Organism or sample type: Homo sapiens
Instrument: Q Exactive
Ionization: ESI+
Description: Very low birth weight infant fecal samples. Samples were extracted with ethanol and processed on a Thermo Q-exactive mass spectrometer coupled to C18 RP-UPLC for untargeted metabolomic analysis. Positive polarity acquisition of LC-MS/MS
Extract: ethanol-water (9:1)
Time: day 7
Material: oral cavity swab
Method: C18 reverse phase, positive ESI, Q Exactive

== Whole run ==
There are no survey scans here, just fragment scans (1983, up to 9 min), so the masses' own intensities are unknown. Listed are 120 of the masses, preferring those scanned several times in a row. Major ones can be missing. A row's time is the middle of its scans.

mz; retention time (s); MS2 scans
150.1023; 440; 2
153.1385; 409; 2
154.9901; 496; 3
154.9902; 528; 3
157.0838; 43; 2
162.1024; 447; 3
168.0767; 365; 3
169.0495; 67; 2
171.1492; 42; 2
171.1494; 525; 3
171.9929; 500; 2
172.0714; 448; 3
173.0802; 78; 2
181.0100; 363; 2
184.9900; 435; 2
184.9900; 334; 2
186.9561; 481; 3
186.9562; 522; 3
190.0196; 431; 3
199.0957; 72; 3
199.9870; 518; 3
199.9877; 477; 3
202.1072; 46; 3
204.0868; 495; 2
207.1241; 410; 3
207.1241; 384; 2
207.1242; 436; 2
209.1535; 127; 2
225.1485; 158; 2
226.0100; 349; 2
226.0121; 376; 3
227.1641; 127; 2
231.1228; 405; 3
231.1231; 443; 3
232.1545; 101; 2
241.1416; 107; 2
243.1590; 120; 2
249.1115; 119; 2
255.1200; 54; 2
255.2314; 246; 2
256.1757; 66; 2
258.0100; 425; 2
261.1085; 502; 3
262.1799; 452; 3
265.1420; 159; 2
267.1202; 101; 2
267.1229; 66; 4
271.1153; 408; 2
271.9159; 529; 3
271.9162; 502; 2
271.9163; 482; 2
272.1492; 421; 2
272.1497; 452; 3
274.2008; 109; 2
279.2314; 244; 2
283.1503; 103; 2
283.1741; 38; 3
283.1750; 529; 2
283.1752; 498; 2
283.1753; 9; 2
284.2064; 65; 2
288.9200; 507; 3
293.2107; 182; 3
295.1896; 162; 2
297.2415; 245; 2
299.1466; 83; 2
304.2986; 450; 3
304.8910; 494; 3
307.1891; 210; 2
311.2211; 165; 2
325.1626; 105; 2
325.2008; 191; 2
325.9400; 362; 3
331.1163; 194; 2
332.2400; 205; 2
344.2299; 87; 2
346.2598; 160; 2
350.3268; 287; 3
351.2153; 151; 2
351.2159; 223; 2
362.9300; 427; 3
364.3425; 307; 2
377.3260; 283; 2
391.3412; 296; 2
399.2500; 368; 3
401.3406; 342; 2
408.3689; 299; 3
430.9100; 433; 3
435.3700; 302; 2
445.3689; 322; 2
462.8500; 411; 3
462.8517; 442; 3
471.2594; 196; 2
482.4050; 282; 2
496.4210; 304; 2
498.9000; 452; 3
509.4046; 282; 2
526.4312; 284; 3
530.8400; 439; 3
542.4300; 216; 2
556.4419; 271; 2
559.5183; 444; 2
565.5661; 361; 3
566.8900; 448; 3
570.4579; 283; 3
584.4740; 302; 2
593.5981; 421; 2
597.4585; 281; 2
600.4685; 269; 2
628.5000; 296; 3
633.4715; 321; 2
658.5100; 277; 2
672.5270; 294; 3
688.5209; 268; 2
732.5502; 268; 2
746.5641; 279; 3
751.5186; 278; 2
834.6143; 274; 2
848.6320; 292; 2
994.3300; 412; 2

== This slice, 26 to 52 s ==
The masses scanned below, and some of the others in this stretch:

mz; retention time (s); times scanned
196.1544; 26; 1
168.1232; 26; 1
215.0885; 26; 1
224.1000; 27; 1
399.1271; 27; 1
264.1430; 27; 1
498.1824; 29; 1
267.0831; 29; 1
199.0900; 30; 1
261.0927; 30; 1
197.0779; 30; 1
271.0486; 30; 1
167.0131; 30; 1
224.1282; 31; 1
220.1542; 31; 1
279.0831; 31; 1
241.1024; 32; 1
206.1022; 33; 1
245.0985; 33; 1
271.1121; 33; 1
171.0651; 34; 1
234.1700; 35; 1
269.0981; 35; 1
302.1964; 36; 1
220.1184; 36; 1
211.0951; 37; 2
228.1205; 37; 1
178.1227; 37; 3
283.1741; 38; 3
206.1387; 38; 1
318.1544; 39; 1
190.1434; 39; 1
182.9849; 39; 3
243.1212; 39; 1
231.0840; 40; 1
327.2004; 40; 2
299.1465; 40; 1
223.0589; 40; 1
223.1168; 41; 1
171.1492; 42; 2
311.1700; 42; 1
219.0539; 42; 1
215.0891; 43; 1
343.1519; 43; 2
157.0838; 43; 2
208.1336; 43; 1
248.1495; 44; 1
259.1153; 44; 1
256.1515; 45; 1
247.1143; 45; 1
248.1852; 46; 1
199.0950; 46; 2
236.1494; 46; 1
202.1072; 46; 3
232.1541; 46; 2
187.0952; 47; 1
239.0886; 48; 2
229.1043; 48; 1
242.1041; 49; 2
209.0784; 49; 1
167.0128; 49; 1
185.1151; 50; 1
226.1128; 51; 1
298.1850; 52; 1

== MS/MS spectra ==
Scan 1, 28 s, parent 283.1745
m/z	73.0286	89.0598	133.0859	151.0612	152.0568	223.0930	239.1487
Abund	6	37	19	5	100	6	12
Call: [M+H]+ of C12H26O7, probably Hexaethylene glycol, OCCOCCOCCOCCOCCOCCO. Much of the strong signal is not assigned to this ion.

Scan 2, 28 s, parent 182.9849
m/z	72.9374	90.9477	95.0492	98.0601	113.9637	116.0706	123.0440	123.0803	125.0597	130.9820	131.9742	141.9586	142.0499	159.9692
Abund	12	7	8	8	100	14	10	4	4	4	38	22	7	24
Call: Reads as inorganic or metal-containing ion. Estimated probability 0.80.

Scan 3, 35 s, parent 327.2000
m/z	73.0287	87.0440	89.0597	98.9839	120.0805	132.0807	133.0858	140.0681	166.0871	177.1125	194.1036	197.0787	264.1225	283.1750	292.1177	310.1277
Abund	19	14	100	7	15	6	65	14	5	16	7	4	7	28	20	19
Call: By mass alone: 120.0805 C8H10N+, 89.0597 C4H9O2+, 87.0440 C4H7O2+, 73.0287 C3H5O2+. Possible markers: 89.0597 (polyethylene glycol unit). Formula candidates: C14H31O8+, score 0.18. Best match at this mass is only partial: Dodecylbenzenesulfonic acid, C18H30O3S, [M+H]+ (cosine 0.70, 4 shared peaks).

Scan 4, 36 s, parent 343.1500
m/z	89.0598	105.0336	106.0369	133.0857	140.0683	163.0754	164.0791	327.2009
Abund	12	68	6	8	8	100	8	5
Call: By mass alone: 89.0598 C4H9O2+. Formula candidates: C15H23N2O7+, score 0.42.

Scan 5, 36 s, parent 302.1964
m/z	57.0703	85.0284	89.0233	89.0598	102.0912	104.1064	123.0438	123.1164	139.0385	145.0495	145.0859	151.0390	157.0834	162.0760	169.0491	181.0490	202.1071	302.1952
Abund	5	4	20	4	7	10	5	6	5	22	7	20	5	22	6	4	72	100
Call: Tentative composition C15H28NO5+. Estimated probability 0.56.
Peak assignments: 57.0703 = C4H9+; 85.0284 = C4H5O2+; 89.0233 = C3H5O3+; 89.0598 = C4H9O2+; 102.0912 = C5H12NO+; 104.1064 = C5H14NO+ loss of C10H14O4; 123.0438 = C7H7O2+; 123.1164 = C9H15+ loss of C6H13NO5; 139.0385 = C7H7O3+; 145.0495 = C6H9O4+ loss of C9H19NO; 145.0859 = C7H13O3+ loss of C8H15NO2; 151.0390 = C8H7O3+; 162.0760 = C6H12NO4+ loss of C9H16O; 202.1071 = C9H16NO4+ loss of C6H12O; 302.1952 = precursor
Ranked candidates for C15H27NO5 [M+H]+: CC1(C)CC(O)CC(C)(C)N1CCOC(=O)CCC(=O)O, p=22%; CC1(C)CC(O)CC(C)(C)N1CCOC(=O)CCOC=O, p=8%; not listed, p=70%

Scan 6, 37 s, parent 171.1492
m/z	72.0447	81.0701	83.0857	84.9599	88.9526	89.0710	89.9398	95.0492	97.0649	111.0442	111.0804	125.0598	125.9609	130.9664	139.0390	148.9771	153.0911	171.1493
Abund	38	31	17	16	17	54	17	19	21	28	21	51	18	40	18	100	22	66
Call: Tentative composition C9H19N2O+. Much of the strong signal is not assigned to this ion.

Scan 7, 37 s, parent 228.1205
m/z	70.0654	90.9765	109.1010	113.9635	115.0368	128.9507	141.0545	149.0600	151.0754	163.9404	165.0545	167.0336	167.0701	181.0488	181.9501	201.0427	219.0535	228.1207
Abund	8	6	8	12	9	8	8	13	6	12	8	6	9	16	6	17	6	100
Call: Tentative composition C9H19NNaO4+. A better scan would help confirm this.

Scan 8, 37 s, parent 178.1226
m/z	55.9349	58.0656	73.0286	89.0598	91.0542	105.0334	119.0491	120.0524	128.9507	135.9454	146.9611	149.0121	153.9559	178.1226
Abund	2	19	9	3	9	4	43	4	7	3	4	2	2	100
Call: Likely formula C11H16NO ([M]+, ion C11H16NO+). Estimated probability 0.84.
Peak assignments: 58.0656 = C3H8N+ loss of C8H8O; 91.0542 = C7H7+ loss of C4H9NO; 105.0334 = C7H5O+ loss of C4H11N; 119.0491 = C8H7O+ loss of C3H9N; 178.1226 = precursor
Ranked candidates for C11H16NO [M]+: trimethyl(phenacyl)azanium, C[N+](C)(C)CC(=O)c1ccccc1, p=52%; not listed, p=48%

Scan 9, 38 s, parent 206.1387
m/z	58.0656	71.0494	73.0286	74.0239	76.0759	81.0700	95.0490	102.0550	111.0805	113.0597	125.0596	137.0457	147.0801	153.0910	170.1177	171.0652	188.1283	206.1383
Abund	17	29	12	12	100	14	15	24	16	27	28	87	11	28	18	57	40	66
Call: Likely Dexpanthenol, CC(C)(CO)C(O)C(=O)NCCCO or a close isomer (C9H19NO4, [M+H]+). Estimated probability 0.75.
Peak assignments: 58.0656 = C3H8N+ loss of C6H12O4; 71.0494 = C4H7O+ loss of C5H13NO3; 73.0286 = C3H5O2+ loss of C6H15NO2; 74.0239 = C2H4NO2+ loss of C7H16O2; 76.0759 = C3H10NO+ loss of C6H10O3; 81.0700 = C6H9+; 95.0490 = C6H7O+; 102.0550 = C4H8NO2+ loss of C5H12O2; 111.0805 = C7H11O+; 113.0597 = C6H9O2+; 125.0596 = C7H9O2+; 153.0910 = C9H13O2+ loss of 2 H2O + NH3; 170.1177 = C9H16NO2+ loss of 2 H2O; 188.1283 = C9H18NO3+ loss of H2O; 206.1383 = precursor
Ranked candidates for C9H19NO4 [M+H]+: Dexpanthenol, CC(C)(CO)C(O)C(=O)NCCCO, p=48%; 2,4-dihydroxy-N-(3-hydroxypropyl)-2,3-dimethylbutanamide, CC(CO)C(C)(O)C(=O)NCCCO, p=4%; CC(C)(CO)C(O)C(=O)OCCCN (in silico), p=3%; not listed, p=45%

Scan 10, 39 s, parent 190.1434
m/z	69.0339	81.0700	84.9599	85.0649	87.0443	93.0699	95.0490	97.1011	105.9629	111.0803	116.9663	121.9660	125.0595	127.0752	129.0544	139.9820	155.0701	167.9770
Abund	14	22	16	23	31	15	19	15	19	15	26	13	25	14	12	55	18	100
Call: Likely formula C9H16O3 ([M+NH4]+, ion C9H20NO3+). Much of the strong signal is not assigned to this ion.

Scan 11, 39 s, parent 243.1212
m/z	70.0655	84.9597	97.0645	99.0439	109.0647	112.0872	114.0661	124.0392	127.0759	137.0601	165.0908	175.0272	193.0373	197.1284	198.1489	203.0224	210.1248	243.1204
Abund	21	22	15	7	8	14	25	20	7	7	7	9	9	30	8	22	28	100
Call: Neutral losses: C6H10O4 to 97.0645. By mass alone: 70.0655 C4H8N+. Possible markers: 70.0655 (proline immonium).

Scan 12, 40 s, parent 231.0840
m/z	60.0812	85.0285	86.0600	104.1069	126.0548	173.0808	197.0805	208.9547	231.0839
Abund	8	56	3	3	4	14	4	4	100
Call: Likely formula C8H16O6 ([M+Na]+, ion C8H16NaO6+). A better scan would help confirm this. Estimated probability 0.83.
Peak assignments: 85.0285 = C4H5O2+; 173.0808 = C8H13O4+; 231.0839 = precursor

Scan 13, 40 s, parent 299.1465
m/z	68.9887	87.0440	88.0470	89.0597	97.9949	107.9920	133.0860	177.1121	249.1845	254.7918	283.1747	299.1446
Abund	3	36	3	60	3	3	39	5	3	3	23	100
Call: Tentative composition C13H24NaO6+. A better scan would help confirm this. Estimated probability 0.78.
Peak assignments: 87.0440 = C4H7O2+; 89.0597 = C4H9O2+; 133.0860 = C6H13O3+ loss of C7H11NaO3; 177.1121 = C8H17O4+ loss of C5H7NaO2; 299.1446 = precursor

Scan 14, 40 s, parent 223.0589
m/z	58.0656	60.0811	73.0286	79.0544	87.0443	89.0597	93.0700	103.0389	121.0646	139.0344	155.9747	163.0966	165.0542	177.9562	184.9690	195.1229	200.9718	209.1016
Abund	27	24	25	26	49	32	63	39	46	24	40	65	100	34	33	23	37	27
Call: By mass alone: 103.0389 C4H7O3+, 93.0700 C7H9+, 89.0597 C4H9O2+, 87.0443 C4H7O2+, 79.0544 C6H7+, 73.0286 C3H5O2+, 60.0811 C3H10N+, 58.0656 C3H8N+. Possible markers: 89.0597 (polyethylene glycol unit).

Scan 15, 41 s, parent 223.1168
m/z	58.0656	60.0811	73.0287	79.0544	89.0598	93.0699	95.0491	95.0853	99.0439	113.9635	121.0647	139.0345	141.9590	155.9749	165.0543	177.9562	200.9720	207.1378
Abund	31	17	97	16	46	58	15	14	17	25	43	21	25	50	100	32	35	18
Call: Likely formula C9H18O6 ([M+H]+, ion C9H19O6+). Much of the strong signal is not assigned to this ion.

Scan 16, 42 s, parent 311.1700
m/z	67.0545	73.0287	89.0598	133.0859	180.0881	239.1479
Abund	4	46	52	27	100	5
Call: Tentative composition C13H27O8+. Estimated probability 0.83.
Peak assignments: 67.0545 = C5H7+; 73.0287 = C3H5O2+; 89.0598 = C4H9O2+; 133.0859 = C6H13O3+ loss of C7H14O5; 239.1479 = C10H23O6+ loss of C3H4O2

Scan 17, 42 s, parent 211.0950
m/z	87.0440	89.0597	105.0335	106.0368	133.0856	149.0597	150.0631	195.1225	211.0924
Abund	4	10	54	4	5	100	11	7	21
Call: Tentative composition C11H15O4+. A better scan would help confirm this. Estimated probability 0.62.
Peak assignments: 87.0440 = C4H7O2+ loss of C7H8O2; 89.0597 = C4H9O2+ loss of C7H6O2; 105.0335 = C7H5O+ loss of C4H10O3; 149.0597 = C9H9O2+ loss of C2H6O2
Ranked candidates for C11H14O4 [M+H]+: 2-(2-Hydroxyethoxy)ethyl benzoate, O=C(OCCOCCO)c1ccccc1, p=40%; not listed, p=60%

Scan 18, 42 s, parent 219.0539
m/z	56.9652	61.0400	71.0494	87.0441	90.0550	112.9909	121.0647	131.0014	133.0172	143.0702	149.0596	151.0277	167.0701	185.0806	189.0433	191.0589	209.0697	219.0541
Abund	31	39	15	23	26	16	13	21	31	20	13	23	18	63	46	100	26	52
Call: Probably not a sample metabolite as such: calcium adduct ion, CaC7H15O5+. A better scan would help confirm this. Estimated probability 0.95.

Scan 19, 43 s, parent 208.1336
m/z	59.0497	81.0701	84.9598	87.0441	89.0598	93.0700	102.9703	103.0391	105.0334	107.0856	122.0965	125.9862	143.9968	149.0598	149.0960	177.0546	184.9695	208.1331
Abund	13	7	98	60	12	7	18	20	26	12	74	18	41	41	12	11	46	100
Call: Tentative composition C12H18NO2+.

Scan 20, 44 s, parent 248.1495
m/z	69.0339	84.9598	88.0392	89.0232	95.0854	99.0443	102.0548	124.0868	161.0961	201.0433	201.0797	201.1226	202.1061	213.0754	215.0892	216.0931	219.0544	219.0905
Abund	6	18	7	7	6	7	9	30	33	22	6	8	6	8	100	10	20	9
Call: Tentative composition C11H22NO5+. A better scan would help confirm this. Much of the strong signal is not assigned to this ion.

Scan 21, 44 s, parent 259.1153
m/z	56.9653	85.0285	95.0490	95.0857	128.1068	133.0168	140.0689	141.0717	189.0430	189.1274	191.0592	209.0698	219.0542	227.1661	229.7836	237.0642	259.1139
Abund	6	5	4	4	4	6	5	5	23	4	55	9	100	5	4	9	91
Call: Tentative composition C10H20NaO6+. This ion alone may not settle the call. Much of the strong signal is not assigned to this ion.

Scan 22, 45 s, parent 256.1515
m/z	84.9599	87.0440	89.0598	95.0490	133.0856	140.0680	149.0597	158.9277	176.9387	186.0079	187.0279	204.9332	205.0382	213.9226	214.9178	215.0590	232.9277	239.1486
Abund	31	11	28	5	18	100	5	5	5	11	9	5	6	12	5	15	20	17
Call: Tentative composition C11H23NNaO4+. This ion alone may not settle the call. Estimated probability 0.85.
Peak assignments: 87.0440 = C4H7O2+ loss of C7H16NNaO2; 89.0598 = C4H9O2+ loss of C7H14NNaO2; 95.0490 = C6H7O+; 133.0856 = C6H13O3+ loss of C5H10NNaO; 140.0680 = C5H11NNaO2+ loss of C6H12O2

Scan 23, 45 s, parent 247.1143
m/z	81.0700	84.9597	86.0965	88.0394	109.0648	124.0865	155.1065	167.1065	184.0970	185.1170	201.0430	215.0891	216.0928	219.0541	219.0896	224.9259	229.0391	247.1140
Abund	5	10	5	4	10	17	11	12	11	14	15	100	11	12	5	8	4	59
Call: Tentative composition C9H20NaO6+. A better scan would help confirm this. Estimated probability 0.73.
Peak assignments: 81.0700 = C6H9+; 109.0648 = C7H9O+; 155.1065 = C9H15O2+; 215.0891 = C8H16NaO5+ loss of CH4O; 247.1140 = precursor

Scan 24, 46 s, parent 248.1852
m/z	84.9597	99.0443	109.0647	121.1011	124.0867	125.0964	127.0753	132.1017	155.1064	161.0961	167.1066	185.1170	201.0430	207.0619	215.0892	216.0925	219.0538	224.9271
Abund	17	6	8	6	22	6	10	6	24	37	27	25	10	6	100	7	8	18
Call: Likely formula C12H22O4 ([M+NH4]+, ion C12H26NO4+). Much of the strong signal is not assigned to this ion.

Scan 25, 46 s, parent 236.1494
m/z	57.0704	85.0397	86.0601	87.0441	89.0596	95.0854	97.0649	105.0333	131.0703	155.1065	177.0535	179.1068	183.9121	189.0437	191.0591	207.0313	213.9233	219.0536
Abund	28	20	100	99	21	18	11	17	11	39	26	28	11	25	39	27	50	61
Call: Tentative composition C10H22NO5+. Estimated probability 0.54.
Peak assignments: 57.0704 = C4H9+ loss of C6H13NO5; 86.0601 = C4H8NO+ loss of C6H14O4; 87.0441 = C4H7O2+ loss of C6H15NO3; 89.0596 = C4H9O2+ loss of C6H13NO3; 95.0854 = C7H11+; 97.0649 = C6H9O+; 105.0333 = C7H5O+; 131.0703 = C6H11O3+ loss of C4H11NO2; 155.1065 = C9H15O2+
Ranked candidates for C10H21NO5 [M+H]+: 2-[2-(2-hydroxyethoxy)ethoxy]ethyl 4-aminobutanoate, NCCCC(=O)OCCOCCOCCO, p=44%; not listed, p=56%

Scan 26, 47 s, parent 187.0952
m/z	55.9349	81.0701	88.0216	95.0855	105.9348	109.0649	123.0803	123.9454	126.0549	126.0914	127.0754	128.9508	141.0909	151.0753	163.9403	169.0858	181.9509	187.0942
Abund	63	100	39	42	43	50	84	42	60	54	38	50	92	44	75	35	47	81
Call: Neutral losses: H2O to 169.0858, 2 H2O to 151.0753, CH2O2 to 141.0909, CH2O2 + H2O to 123.0803. By mass alone: 95.0855 C7H11+, 81.0701 C6H9+.

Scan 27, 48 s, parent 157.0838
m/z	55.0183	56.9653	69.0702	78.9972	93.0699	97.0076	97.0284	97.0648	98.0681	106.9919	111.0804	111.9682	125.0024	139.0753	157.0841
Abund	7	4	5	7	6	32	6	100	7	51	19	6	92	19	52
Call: Tentative composition C6H14NaO3+. A better scan would help confirm this.

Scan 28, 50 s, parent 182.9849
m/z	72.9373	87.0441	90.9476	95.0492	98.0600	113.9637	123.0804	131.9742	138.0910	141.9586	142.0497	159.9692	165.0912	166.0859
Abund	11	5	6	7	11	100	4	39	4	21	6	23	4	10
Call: Reads as inorganic or metal-containing ion. Estimated probability 0.80.

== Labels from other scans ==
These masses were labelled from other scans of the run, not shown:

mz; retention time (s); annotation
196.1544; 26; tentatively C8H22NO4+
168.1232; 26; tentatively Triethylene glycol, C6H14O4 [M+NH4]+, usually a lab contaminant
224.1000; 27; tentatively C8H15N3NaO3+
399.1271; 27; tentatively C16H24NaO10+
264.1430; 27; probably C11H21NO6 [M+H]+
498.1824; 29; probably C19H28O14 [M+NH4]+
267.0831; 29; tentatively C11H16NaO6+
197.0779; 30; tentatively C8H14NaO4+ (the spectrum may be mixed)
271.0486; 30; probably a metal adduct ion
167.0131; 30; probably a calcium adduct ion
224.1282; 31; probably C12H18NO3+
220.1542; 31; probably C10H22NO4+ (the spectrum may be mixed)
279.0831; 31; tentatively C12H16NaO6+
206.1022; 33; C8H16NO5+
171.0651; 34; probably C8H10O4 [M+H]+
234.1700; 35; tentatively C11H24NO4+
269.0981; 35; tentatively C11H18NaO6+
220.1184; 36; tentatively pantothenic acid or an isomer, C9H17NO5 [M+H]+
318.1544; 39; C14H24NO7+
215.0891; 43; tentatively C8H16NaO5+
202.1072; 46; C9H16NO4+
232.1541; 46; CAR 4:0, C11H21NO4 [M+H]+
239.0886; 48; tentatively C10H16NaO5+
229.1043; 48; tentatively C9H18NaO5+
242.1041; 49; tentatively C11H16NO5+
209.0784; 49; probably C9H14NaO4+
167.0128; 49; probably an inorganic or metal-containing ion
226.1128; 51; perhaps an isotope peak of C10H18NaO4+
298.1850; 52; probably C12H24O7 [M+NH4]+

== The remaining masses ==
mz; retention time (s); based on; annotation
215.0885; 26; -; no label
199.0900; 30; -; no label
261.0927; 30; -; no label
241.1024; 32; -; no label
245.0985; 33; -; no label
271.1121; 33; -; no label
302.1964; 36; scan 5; tentatively C15H28NO5+
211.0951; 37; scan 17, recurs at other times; tentatively C11H15O4+ (perhaps background, or a peak's tail)
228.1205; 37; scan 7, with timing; probably [M+Na]+ of the molecule that gives 206.1387 (likely Dexpanthenol or an isomer)
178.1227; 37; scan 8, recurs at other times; probably C11H16NO [M]+ (perhaps background, or a peak's tail)
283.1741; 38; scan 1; likely Hexaethylene glycol, C12H26O7 [M+H]+ (the spectrum may be mixed), usually a lab contaminant
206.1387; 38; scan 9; likely Dexpanthenol or an isomer, C9H19NO4 [M+H]+
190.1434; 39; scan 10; probably C9H16O3 [M+NH4]+ (the spectrum may be mixed)
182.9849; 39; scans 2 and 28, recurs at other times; probably an inorganic or metal-containing ion (perhaps background, or a peak's tail)
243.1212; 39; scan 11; no label
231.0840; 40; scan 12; probably C8H16O6 [M+Na]+
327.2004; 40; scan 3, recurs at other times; no label (perhaps background, or a peak's tail)
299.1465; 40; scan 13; tentatively C13H24NaO6+
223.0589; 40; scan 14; no label
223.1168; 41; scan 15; probably C9H18O6 [M+H]+ (the spectrum may be mixed)
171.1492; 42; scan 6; tentatively C9H19N2O+ (the spectrum may be mixed)
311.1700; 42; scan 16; tentatively C13H27O8+
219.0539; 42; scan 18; probably a calcium adduct ion
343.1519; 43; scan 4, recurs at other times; no label (perhaps background, or a peak's tail)
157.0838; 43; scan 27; tentatively C6H14NaO3+
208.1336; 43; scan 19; tentatively C12H18NO2+
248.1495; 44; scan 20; tentatively C11H22NO5+ (the spectrum may be mixed)
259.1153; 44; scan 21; tentatively C10H20NaO6+ (the spectrum may be mixed)
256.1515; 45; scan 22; tentatively C11H23NNaO4+
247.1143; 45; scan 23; tentatively C9H20NaO6+
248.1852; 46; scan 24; probably C12H22O4 [M+NH4]+ (the spectrum may be mixed)
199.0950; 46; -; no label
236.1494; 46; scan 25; tentatively C10H22NO5+
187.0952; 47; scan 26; no label
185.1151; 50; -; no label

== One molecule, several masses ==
- At 38 s, 2 masses probably come from one molecule, likely Dexpanthenol or an isomer (C9H19NO4): 206.1387 [M+H]+ and 228.1205 [M+Na]+.